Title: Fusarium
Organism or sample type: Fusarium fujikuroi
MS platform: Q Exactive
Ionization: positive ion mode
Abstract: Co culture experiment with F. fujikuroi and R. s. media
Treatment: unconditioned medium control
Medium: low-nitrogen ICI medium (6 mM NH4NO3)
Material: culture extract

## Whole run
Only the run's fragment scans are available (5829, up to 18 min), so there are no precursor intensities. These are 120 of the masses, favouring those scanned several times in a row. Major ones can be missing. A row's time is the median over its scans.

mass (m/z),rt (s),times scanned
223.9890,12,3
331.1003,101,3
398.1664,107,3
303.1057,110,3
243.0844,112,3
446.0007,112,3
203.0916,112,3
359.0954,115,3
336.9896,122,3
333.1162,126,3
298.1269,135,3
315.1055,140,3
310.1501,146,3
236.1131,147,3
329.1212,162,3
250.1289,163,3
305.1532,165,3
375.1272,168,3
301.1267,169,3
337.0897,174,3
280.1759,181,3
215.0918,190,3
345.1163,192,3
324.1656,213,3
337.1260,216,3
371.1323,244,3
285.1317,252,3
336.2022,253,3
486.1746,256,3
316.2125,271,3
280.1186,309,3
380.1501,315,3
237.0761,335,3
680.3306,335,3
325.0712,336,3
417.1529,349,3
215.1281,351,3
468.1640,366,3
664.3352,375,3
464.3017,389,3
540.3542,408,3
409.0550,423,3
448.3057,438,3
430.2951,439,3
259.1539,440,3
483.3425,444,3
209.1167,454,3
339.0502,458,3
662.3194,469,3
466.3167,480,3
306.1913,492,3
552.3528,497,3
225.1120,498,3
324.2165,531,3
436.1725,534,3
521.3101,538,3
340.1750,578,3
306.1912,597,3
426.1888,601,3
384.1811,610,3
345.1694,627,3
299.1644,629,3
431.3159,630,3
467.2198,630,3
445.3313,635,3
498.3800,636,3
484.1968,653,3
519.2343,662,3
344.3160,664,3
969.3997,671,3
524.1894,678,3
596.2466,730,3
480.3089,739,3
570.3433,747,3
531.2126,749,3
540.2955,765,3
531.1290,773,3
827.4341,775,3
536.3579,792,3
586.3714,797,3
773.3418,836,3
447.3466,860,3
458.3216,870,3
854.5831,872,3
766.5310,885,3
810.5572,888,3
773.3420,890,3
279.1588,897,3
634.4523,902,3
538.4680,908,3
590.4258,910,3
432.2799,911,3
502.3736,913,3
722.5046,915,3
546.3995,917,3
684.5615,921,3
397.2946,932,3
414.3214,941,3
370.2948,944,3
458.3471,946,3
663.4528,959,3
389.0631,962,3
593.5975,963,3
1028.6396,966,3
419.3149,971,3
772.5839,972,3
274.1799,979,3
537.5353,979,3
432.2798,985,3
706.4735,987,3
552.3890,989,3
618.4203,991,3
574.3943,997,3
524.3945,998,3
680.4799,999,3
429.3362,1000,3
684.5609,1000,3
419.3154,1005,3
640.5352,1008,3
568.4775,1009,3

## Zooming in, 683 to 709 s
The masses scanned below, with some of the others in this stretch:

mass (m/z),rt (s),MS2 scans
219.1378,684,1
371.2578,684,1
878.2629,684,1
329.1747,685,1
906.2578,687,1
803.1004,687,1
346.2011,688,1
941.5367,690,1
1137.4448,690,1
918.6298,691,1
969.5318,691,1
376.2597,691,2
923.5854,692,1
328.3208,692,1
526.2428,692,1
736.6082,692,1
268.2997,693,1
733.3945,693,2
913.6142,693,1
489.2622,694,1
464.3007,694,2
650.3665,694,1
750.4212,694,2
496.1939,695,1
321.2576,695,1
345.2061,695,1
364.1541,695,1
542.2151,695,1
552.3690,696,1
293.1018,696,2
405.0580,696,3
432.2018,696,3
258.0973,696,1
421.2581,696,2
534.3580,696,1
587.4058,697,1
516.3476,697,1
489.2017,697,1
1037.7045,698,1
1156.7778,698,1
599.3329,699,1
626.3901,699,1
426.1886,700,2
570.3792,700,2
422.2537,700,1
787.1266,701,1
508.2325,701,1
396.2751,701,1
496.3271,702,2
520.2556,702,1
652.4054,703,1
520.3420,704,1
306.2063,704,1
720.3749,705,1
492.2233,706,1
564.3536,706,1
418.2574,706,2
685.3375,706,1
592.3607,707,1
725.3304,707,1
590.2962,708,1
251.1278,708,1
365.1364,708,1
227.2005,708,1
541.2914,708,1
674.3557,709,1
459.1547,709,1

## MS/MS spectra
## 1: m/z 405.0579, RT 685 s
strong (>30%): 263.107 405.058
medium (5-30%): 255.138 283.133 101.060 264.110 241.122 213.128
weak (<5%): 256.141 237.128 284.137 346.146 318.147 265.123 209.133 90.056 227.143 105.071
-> Best ion formula, uncertain: C20H14NaO8+. This ion alone may not settle the call. Some main peaks are unassigned, so the spectrum may be mixed.

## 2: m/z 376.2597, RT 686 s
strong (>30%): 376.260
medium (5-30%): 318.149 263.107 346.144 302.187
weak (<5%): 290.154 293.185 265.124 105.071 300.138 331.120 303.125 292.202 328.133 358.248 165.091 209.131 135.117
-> Best ion formula, uncertain: C21H34N3O3+.

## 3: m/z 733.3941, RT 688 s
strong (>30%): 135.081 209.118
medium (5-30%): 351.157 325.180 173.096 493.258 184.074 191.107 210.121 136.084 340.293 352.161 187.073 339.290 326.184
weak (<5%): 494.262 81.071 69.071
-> [M+H]+ of C43H56O10; a weak lead is CC(C)(c1ccc(OCC(O)CO)cc1)c1ccc(OCC(O)CCCC(O)COc2ccc(C(C)(C)c3ccc(OCC(O)CO)cc3)cc2)cc1 or something close to it. (p = 0.50).
Peak assignments: 493.258 C30H37O6+; 339.290 C21H39O3+; 325.180 C21H25O3+; 209.118 C12H17O3+; 191.107 C12H15O2+; 173.096 C12H13O+; 135.081 C9H11O+

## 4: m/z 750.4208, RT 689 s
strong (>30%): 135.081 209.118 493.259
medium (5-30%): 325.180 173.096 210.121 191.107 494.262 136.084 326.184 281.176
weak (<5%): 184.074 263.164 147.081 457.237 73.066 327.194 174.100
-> Appears at about the same time as scan 3, and the two masses fit one molecule, C43H56O10, as [M+H]+ there and [M+NH4]+ here. [M+NH4]+ of C43H56O10; a weak lead is CC(C)(c1ccc(OCC(O)CO)cc1)c1ccc(OCC(O)CCCC(O)COc2ccc(C(C)(C)c3ccc(OCC(O)CO)cc3)cc2)cc1 or something close to it. (p = 0.51). Likely class: Benzene and substituted derivatives.
Peak assignments: 493.259 C30H37O6+; 325.180 C21H25O3+; 281.176 C16H25O4+; 209.118 C12H17O3+; 191.107 C12H15O2+; 173.096 C12H13O+; 135.081 C9H11O+

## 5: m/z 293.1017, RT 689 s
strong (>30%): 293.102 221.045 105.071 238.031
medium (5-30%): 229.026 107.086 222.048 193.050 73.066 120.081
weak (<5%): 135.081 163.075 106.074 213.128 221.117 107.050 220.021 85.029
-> Best ion formula, uncertain: C15H17O6+. (p = 0.66).
Peak assignments: 293.102 precursor; 221.117 C13H17O3+; 221.045 C11H9O5+; 193.050 C10H9O4+; 163.075 C10H11O2+; 135.081 C9H11O+; 107.086 C8H11+; 107.050 C7H7O+; 105.071 C8H9+; 73.066 C4H9O+

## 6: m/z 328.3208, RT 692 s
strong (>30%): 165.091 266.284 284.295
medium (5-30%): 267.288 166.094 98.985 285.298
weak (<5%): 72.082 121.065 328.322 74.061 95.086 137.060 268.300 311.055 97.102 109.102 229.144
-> Composition C20H42NO2+; not identified further.

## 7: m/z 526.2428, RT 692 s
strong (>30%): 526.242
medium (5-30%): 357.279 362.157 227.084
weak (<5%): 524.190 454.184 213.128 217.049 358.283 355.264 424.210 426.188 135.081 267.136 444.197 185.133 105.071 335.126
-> Fragments with one fitting formula: 135.081 C9H11O+, 105.071 C8H9+.

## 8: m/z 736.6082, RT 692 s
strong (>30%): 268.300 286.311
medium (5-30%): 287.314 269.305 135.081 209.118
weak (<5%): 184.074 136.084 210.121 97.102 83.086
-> Tentative formulas, best first: C44H82NO7+, score 0.87. Top candidate: [M+H]+ of C44H81NO7. Assuming C44H82NO7+: fragments: 286.311 C18H40NO+, 268.300 C18H38N+, 209.118 C12H17O3+, 135.081 C9H11O+.

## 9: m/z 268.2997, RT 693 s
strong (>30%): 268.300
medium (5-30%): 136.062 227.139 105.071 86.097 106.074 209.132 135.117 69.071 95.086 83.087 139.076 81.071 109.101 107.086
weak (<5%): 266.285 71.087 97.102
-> C18H38N+; most likely C18H37N as [M+H]+. No structure assigned.

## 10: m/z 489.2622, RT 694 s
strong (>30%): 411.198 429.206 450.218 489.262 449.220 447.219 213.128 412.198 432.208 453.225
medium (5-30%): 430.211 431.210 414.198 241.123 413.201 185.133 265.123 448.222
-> Unknown.

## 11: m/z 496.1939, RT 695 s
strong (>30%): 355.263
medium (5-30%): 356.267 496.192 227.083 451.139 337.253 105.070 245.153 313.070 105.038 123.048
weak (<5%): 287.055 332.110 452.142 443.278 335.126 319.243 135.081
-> Composition C25H31NNaO8+; not identified further. This scan alone may not settle the call. Some main peaks are unassigned, so the spectrum may be mixed.

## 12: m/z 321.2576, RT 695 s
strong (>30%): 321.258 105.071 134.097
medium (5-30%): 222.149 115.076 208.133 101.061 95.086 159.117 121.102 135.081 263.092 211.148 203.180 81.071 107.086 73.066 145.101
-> Best ion formula, uncertain: C24H33+. This spectrum alone may not be enough to confirm it. (p = 0.69).
Peak assignments: 321.258 precursor; 211.148 C16H19+; 203.180 C15H23+; 159.117 C12H15+; 145.101 C11H13+; 121.102 C9H13+; 107.086 C8H11+; 105.071 C8H9+; 95.086 C7H11+; 81.071 C6H9+
Ranked candidates for C24H36O2 [M+H-2H2O]+: CC12CCC(O)CC1=CC(O)C1C2CCC2(C)C(C3=CCCC3)CCC12 (0.23); CC#CC(C)(O)C1CCC2C3CC=C4CC(O)CCC4(C)C3CCC21C (0.05); CC12CCC(C3=CCCC3)CC1=CC(O)C1C2CCC2(C)C(O)CCC12 (0.05); something else (0.67)

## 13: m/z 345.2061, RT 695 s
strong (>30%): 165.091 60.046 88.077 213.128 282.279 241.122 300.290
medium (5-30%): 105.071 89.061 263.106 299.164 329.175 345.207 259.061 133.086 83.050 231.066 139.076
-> C21H29O4+; most likely C21H28O4 as [M+H]+. No structure assigned. (p = 0.92).
Peak assignments: 345.207 precursor; 329.175 C20H25O4+; 299.164 C19H23O3+; 241.122 C16H17O2+; 231.066 C13H11O4+; 213.128 C15H17O+; 165.091 C10H13O2+; 139.076 C8H11O2+; 105.071 C8H9+; 83.050 C5H7O+

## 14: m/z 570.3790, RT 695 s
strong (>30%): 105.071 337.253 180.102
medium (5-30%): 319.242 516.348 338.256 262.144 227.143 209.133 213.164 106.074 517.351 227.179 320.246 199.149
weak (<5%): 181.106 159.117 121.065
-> [M+H]+ of C34H51NO6; a weak lead is COC(=O)C(Cc1ccccc1)NC(=O)CCC(C)C1CCC2C3C(O)CC4CC(O)CCC4(C)C3CC(O)C12C or something close to it. (p = 0.51). Likely class: Steroids and steroid derivatives.
Peak assignments: 516.348 C34H46NO3+; 337.253 C24H33O+; 319.242 C24H31+; 262.144 C15H20NO3+; 227.179 C17H23+; 227.143 C16H19O+; 213.164 C16H21+; 209.133 C16H17+; 199.149 C15H19+; 180.102 C10H14NO2+; 159.117 C12H15+; 121.065 C8H9O+; 105.071 C8H9+
Ranked candidates for C34H51NO6 [M+H]+: COC(=O)C(Cc1ccccc1)NC(=O)CCC(C)C1CCC2C3C(O)CC4CC(O)CCC4(C)C3CC(O)C12C (0.14); CC(CCC(=O)NCC(=O)OCCc1ccccc1)C1CCC2C3C(O)CC4CC(O)CCC4(C)C3CC(O)C12C (in silico) (0.07); something else (0.79)

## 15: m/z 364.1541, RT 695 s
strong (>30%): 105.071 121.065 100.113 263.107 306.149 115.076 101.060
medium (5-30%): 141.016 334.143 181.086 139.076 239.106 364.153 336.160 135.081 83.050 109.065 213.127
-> Best ion formula, uncertain: C22H22NO4+. (p = 0.90).
Peak assignments: 364.153 precursor; 336.160 C21H22NO3+; 306.149 C20H20NO2+; 263.107 C18H15O2+; 239.106 C16H15O2+; 213.127 C15H17O+; 181.086 C10H13O3+; 139.076 C8H11O2+; 135.081 C9H11O+; 121.065 C8H9O+; 115.076 C6H11O2+; 109.065 C7H9O+; 105.071 C8H9+; 101.060 C5H9O2+; 100.113 C6H14N+; 83.050 C5H7O+

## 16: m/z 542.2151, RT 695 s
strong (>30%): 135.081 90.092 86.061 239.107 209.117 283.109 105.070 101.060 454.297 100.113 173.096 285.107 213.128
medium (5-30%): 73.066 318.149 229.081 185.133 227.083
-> Fragments with one fitting formula: 135.081 C9H11O+, 105.070 C8H9+, 101.060 C5H9O2+, 100.113 C6H14N+, 90.092 C4H12NO+, 86.061 C4H8NO+, 73.066 C4H9O+.

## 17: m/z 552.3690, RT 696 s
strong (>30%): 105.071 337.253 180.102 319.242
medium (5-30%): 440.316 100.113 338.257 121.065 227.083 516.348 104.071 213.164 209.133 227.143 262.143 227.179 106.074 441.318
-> Mass differences fit 2 H2O to 516.348. Fragments with one fitting formula: 121.065 C8H9O+, 105.071 C8H9+, 104.071 C4H10NO2+, 100.113 C6H14N+. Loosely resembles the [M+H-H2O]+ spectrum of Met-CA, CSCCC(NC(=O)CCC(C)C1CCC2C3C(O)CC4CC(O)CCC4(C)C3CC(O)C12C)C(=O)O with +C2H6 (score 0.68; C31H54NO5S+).

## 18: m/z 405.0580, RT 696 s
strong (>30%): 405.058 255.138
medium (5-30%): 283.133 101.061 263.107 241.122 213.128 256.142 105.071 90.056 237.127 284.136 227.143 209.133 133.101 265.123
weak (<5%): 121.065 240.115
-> Fragments with one fitting formula: 133.101 C10H13+, 121.065 C8H9O+, 105.071 C8H9+, 101.061 C5H9O2+, 90.056 C3H8NO2+.

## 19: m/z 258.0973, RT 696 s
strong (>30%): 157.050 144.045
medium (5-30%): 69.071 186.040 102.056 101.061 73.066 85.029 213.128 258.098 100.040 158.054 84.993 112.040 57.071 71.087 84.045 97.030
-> Best ion formula, uncertain: C11H16NO6+. This spectrum alone may not be enough to confirm it. (p = 0.57).
Peak assignments: 258.098 precursor; 186.040 C7H8NO5+; 157.050 C7H9O4+; 144.045 C9H6NO+; 112.040 C5H6NO2+; 102.056 C4H8NO2+; 101.061 C5H9O2+; 100.040 C4H6NO2+; 97.030 C5H5O2+; 85.029 C4H5O2+; 84.993 C3HO3+; 84.045 C4H6NO+; 73.066 C4H9O+; 71.087 C5H11+; 69.071 C5H9+

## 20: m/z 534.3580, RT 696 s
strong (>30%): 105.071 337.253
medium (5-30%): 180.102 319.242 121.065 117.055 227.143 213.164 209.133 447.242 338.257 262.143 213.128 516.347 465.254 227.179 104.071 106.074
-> Elutes with scan 14, and the two masses fit one molecule, C34H51NO6, as [M+H]+ there and [M+H-2H2O]+ here. That would make the ion C34H48NO4+.
Peak assignments: 516.347 C34H46NO3+; 337.253 C24H33O+; 319.242 C24H31+; 262.143 C15H20NO3+; 227.143 C16H19O+; 213.164 C16H21+; 213.128 C15H17O+; 209.133 C16H17+; 180.102 C10H14NO2+; 121.065 C8H9O+; 117.055 C5H9O3+; 105.071 C8H9+; 104.071 C4H10NO2+

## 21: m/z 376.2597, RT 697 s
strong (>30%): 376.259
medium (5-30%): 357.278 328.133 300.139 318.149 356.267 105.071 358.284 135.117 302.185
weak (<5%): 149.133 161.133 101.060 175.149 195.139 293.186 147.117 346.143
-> Best ion formula, uncertain: C21H34N3O3+. This scan alone may not settle the call.

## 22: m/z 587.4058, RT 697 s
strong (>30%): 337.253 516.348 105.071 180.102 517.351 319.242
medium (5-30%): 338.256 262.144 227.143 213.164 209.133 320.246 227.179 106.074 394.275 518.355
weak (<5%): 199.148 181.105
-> Elutes with scan 14, and the two masses fit one molecule, C34H51NO6, as [M+H]+ there and [M+NH4]+ here. That would make the ion C34H55N2O6+.
Peak assignments: 516.348 C34H46NO3+; 394.275 C26H36NO2+; 337.253 C24H33O+; 319.242 C24H31+; 262.144 C15H20NO3+; 227.143 C16H19O+; 213.164 C16H21+; 209.133 C16H17+; 199.148 C15H19+; 180.102 C10H14NO2+; 105.071 C8H9+
Ranked candidates for C34H51NO6 [M+NH4]+: COC(=O)C(Cc1ccccc1)NC(=O)CCC(C)C1CCC2C3C(O)CC4CC(O)CCC4(C)C3CC(O)C12C (0.06); CC(CCC(=O)NCC(=O)OCCc1ccccc1)C1CCC2C3C(O)CC4CC(O)CCC4(C)C3CC(O)C12C (in silico) (0.05); something else (0.89)

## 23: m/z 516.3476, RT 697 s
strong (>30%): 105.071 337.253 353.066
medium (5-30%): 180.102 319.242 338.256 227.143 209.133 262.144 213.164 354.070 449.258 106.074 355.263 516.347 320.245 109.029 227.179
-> Best ion formula, uncertain: C34H46NO3+. This ion alone may not settle the call. (p = 0.67).
Peak assignments: 516.347 precursor; 355.263 C24H35O2+; 337.253 C24H33O+; 319.242 C24H31+; 262.144 C15H20NO3+; 227.179 C17H23+; 227.143 C16H19O+; 213.164 C16H21+; 209.133 C16H17+; 180.102 C10H14NO2+; 109.029 C6H5O2+; 105.071 C8H9+

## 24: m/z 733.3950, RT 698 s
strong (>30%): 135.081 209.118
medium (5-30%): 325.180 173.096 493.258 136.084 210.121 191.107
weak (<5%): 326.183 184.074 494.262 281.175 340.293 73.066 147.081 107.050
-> [M+H]+ of C43H56O10; a weak lead is CC(C)(c1ccc(OCC(O)CO)cc1)c1ccc(OCC(O)CCCC(O)COc2ccc(C(C)(C)c3ccc(OCC(O)CO)cc3)cc2)cc1 or something close to it. (p = 0.52). Likely class: Benzene and substituted derivatives.
Peak assignments: 493.258 C30H37O6+; 325.180 C21H25O3+; 209.118 C12H17O3+; 191.107 C12H15O2+; 173.096 C12H13O+; 135.081 C9H11O+

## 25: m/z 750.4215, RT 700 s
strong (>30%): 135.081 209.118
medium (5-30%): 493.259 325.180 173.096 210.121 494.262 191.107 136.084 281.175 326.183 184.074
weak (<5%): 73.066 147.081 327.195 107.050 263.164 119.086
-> This mass peaks at the same time as that of scan 3, and the two masses fit one molecule, C43H56O10, as [M+H]+ there and [M+NH4]+ here. [M+NH4]+ of C43H56O10; a weak lead is CC(C)(c1ccc(OCC(O)CO)cc1)c1ccc(OCC(O)CCCC(O)COc2ccc(C(C)(C)c3ccc(OCC(O)CO)cc3)cc2)cc1 or something close to it. (p = 0.51). Likely class: Benzene and substituted derivatives.
Peak assignments: 493.259 C30H37O6+; 325.180 C21H25O3+; 281.175 C16H25O4+; 209.118 C12H17O3+; 191.107 C12H15O2+; 173.096 C12H13O+; 135.081 C9H11O+

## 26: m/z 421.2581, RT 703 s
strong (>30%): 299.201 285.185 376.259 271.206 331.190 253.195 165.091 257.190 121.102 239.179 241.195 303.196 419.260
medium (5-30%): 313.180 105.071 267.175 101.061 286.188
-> C24H37O6+; most likely C24H36O6 as [M+H]+. No structure assigned. (p = 0.81).
Peak assignments: 331.190 C20H27O4+; 303.196 C19H27O3+; 299.201 C20H27O2+; 285.185 C19H25O2+; 271.206 C19H27O+; 257.190 C18H25O+; 253.195 C19H25+; 241.195 C18H25+; 239.179 C18H23+; 165.091 C10H13O2+; 121.102 C9H13+; 105.071 C8H9+; 101.061 C5H9O2+

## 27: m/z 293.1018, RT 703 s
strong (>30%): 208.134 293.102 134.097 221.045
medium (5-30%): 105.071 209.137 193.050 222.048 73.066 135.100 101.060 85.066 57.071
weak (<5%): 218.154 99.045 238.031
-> Best ion formula, uncertain: C15H17O6+. Some main peaks are unassigned, so the spectrum may be mixed.

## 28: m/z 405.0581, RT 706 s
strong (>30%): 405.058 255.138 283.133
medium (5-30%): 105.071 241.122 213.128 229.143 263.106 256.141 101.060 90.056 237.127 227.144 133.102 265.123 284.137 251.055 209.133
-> Fragments with one fitting formula: 133.102 C10H13+, 105.071 C8H9+, 101.060 C5H9O2+, 90.056 C3H8NO2+.

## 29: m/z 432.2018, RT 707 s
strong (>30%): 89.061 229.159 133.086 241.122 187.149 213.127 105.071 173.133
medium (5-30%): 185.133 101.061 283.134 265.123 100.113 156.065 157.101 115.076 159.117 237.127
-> Best ion formula, uncertain: C23H30NO7+. (p = 0.65).
Peak assignments: 283.134 C18H19O3+; 265.123 C18H17O2+; 241.122 C16H17O2+; 237.127 C17H17O+; 229.159 C16H21O+; 213.127 C15H17O+; 187.149 C14H19+; 185.133 C14H17+; 173.133 C13H17+; 159.117 C12H15+; 157.101 C12H13+; 156.065 C7H10NO3+; 133.086 C6H13O3+; 115.076 C6H11O2+; 105.071 C8H9+; 101.061 C5H9O2+; 89.061 C4H9O2+

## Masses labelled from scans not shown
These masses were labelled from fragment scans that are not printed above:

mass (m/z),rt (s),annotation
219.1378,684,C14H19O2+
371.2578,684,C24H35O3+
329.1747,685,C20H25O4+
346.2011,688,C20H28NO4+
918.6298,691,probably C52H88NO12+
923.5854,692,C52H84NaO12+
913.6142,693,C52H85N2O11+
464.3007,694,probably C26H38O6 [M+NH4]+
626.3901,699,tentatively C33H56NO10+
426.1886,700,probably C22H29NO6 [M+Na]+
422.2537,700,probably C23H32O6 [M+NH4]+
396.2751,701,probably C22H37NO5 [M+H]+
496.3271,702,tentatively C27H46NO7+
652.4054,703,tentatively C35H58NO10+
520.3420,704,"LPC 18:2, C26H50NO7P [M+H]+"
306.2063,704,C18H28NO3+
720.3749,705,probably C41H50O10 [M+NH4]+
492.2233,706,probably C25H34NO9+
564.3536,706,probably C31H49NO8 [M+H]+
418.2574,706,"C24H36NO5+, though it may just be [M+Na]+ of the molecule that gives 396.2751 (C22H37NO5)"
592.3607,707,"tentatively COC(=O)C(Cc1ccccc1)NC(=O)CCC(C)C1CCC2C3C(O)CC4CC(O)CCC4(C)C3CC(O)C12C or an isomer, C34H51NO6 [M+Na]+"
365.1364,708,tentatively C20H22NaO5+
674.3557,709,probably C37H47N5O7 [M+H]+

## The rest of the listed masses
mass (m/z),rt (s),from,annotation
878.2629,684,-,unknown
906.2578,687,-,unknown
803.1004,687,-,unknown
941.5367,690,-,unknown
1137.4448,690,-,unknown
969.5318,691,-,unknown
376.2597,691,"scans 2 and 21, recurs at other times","tentatively C21H34N3O3+ (perhaps background, or a peak's tail)"
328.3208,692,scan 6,probably C20H42NO2+
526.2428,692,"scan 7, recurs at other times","unknown (perhaps background, or a peak's tail)"
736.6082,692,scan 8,unknown
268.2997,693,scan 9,probably C18H37N [M+H]+
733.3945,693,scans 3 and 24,"tentatively CC(C)(c1ccc(OCC(O)CO)cc1)c1ccc(OCC(O)CCCC(O)COc2ccc(C(C)(C)c3ccc(OCC(O)CO)cc3)cc2)cc1 or an isomer, C43H56O10 [M+H]+"
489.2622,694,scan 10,unknown
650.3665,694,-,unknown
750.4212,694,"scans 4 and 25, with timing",probably [M+NH4]+ of the molecule that gives 733.3945 (C43H56O10)
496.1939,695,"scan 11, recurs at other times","probably C25H31NNaO8+ (the spectrum may be mixed) (perhaps background, or a peak's tail)"
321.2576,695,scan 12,tentatively C24H33+
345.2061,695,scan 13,probably C21H28O4 [M+H]+
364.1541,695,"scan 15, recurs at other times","tentatively C22H22NO4+ (perhaps background, or a peak's tail)"
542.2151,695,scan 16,unknown
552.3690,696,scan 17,unknown
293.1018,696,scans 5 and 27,tentatively C15H17O6+
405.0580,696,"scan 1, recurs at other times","tentatively C20H14NaO8+ (the spectrum may be mixed) (perhaps background, or a peak's tail)"
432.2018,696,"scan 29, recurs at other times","tentatively C23H30NO7+ (perhaps background, or a peak's tail)"
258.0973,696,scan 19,tentatively C11H16NO6+
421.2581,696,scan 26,probably C24H36O6 [M+H]+
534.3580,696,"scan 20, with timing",probably [M+H-2H2O]+ of the molecule that gives 570.3792 (C34H51NO6)
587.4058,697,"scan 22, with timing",probably [M+NH4]+ of the molecule that gives 570.3792 (C34H51NO6)
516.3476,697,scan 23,tentatively C34H46NO3+
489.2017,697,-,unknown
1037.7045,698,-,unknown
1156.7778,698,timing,probably [2M+NH4]+ of the molecule that gives 570.3792 (C34H51NO6)
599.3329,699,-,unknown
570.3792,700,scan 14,"tentatively COC(=O)C(Cc1ccccc1)NC(=O)CCC(C)C1CCC2C3C(O)CC4CC(O)CCC4(C)C3CC(O)C12C or an isomer, C34H51NO6 [M+H]+"
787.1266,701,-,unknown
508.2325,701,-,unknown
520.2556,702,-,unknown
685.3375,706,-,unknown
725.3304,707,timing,probably [M+Na]+ of the molecule that gives 720.3749 (C41H50O10)
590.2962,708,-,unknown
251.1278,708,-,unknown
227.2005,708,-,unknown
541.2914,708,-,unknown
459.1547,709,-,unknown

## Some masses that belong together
- At 693 s, 2 masses probably come from one molecule, tentatively CC(C)(c1ccc(OCC(O)CO)cc1)c1ccc(OCC(O)CCCC(O)COc2ccc(C(C)(C)c3ccc(OCC(O)CO)cc3)cc2)cc1 or an isomer (C43H56O10): 733.3945 [M+H]+ and 750.4212 [M+NH4]+.
- At 700 s, 4 masses probably come from one molecule, tentatively COC(=O)C(Cc1ccccc1)NC(=O)CCC(C)C1CCC2C3C(O)CC4CC(O)CCC4(C)C3CC(O)C12C or an isomer (C34H51NO6): 570.3792 [M+H]+, 587.4058 [M+NH4]+, 534.3580 [M+H-2H2O]+ and 1156.7778 [2M+NH4]+.
- At 705 s, 2 masses probably come from one molecule, C41H50O10: 720.3749 [M+NH4]+ and 725.3304 [M+Na]+.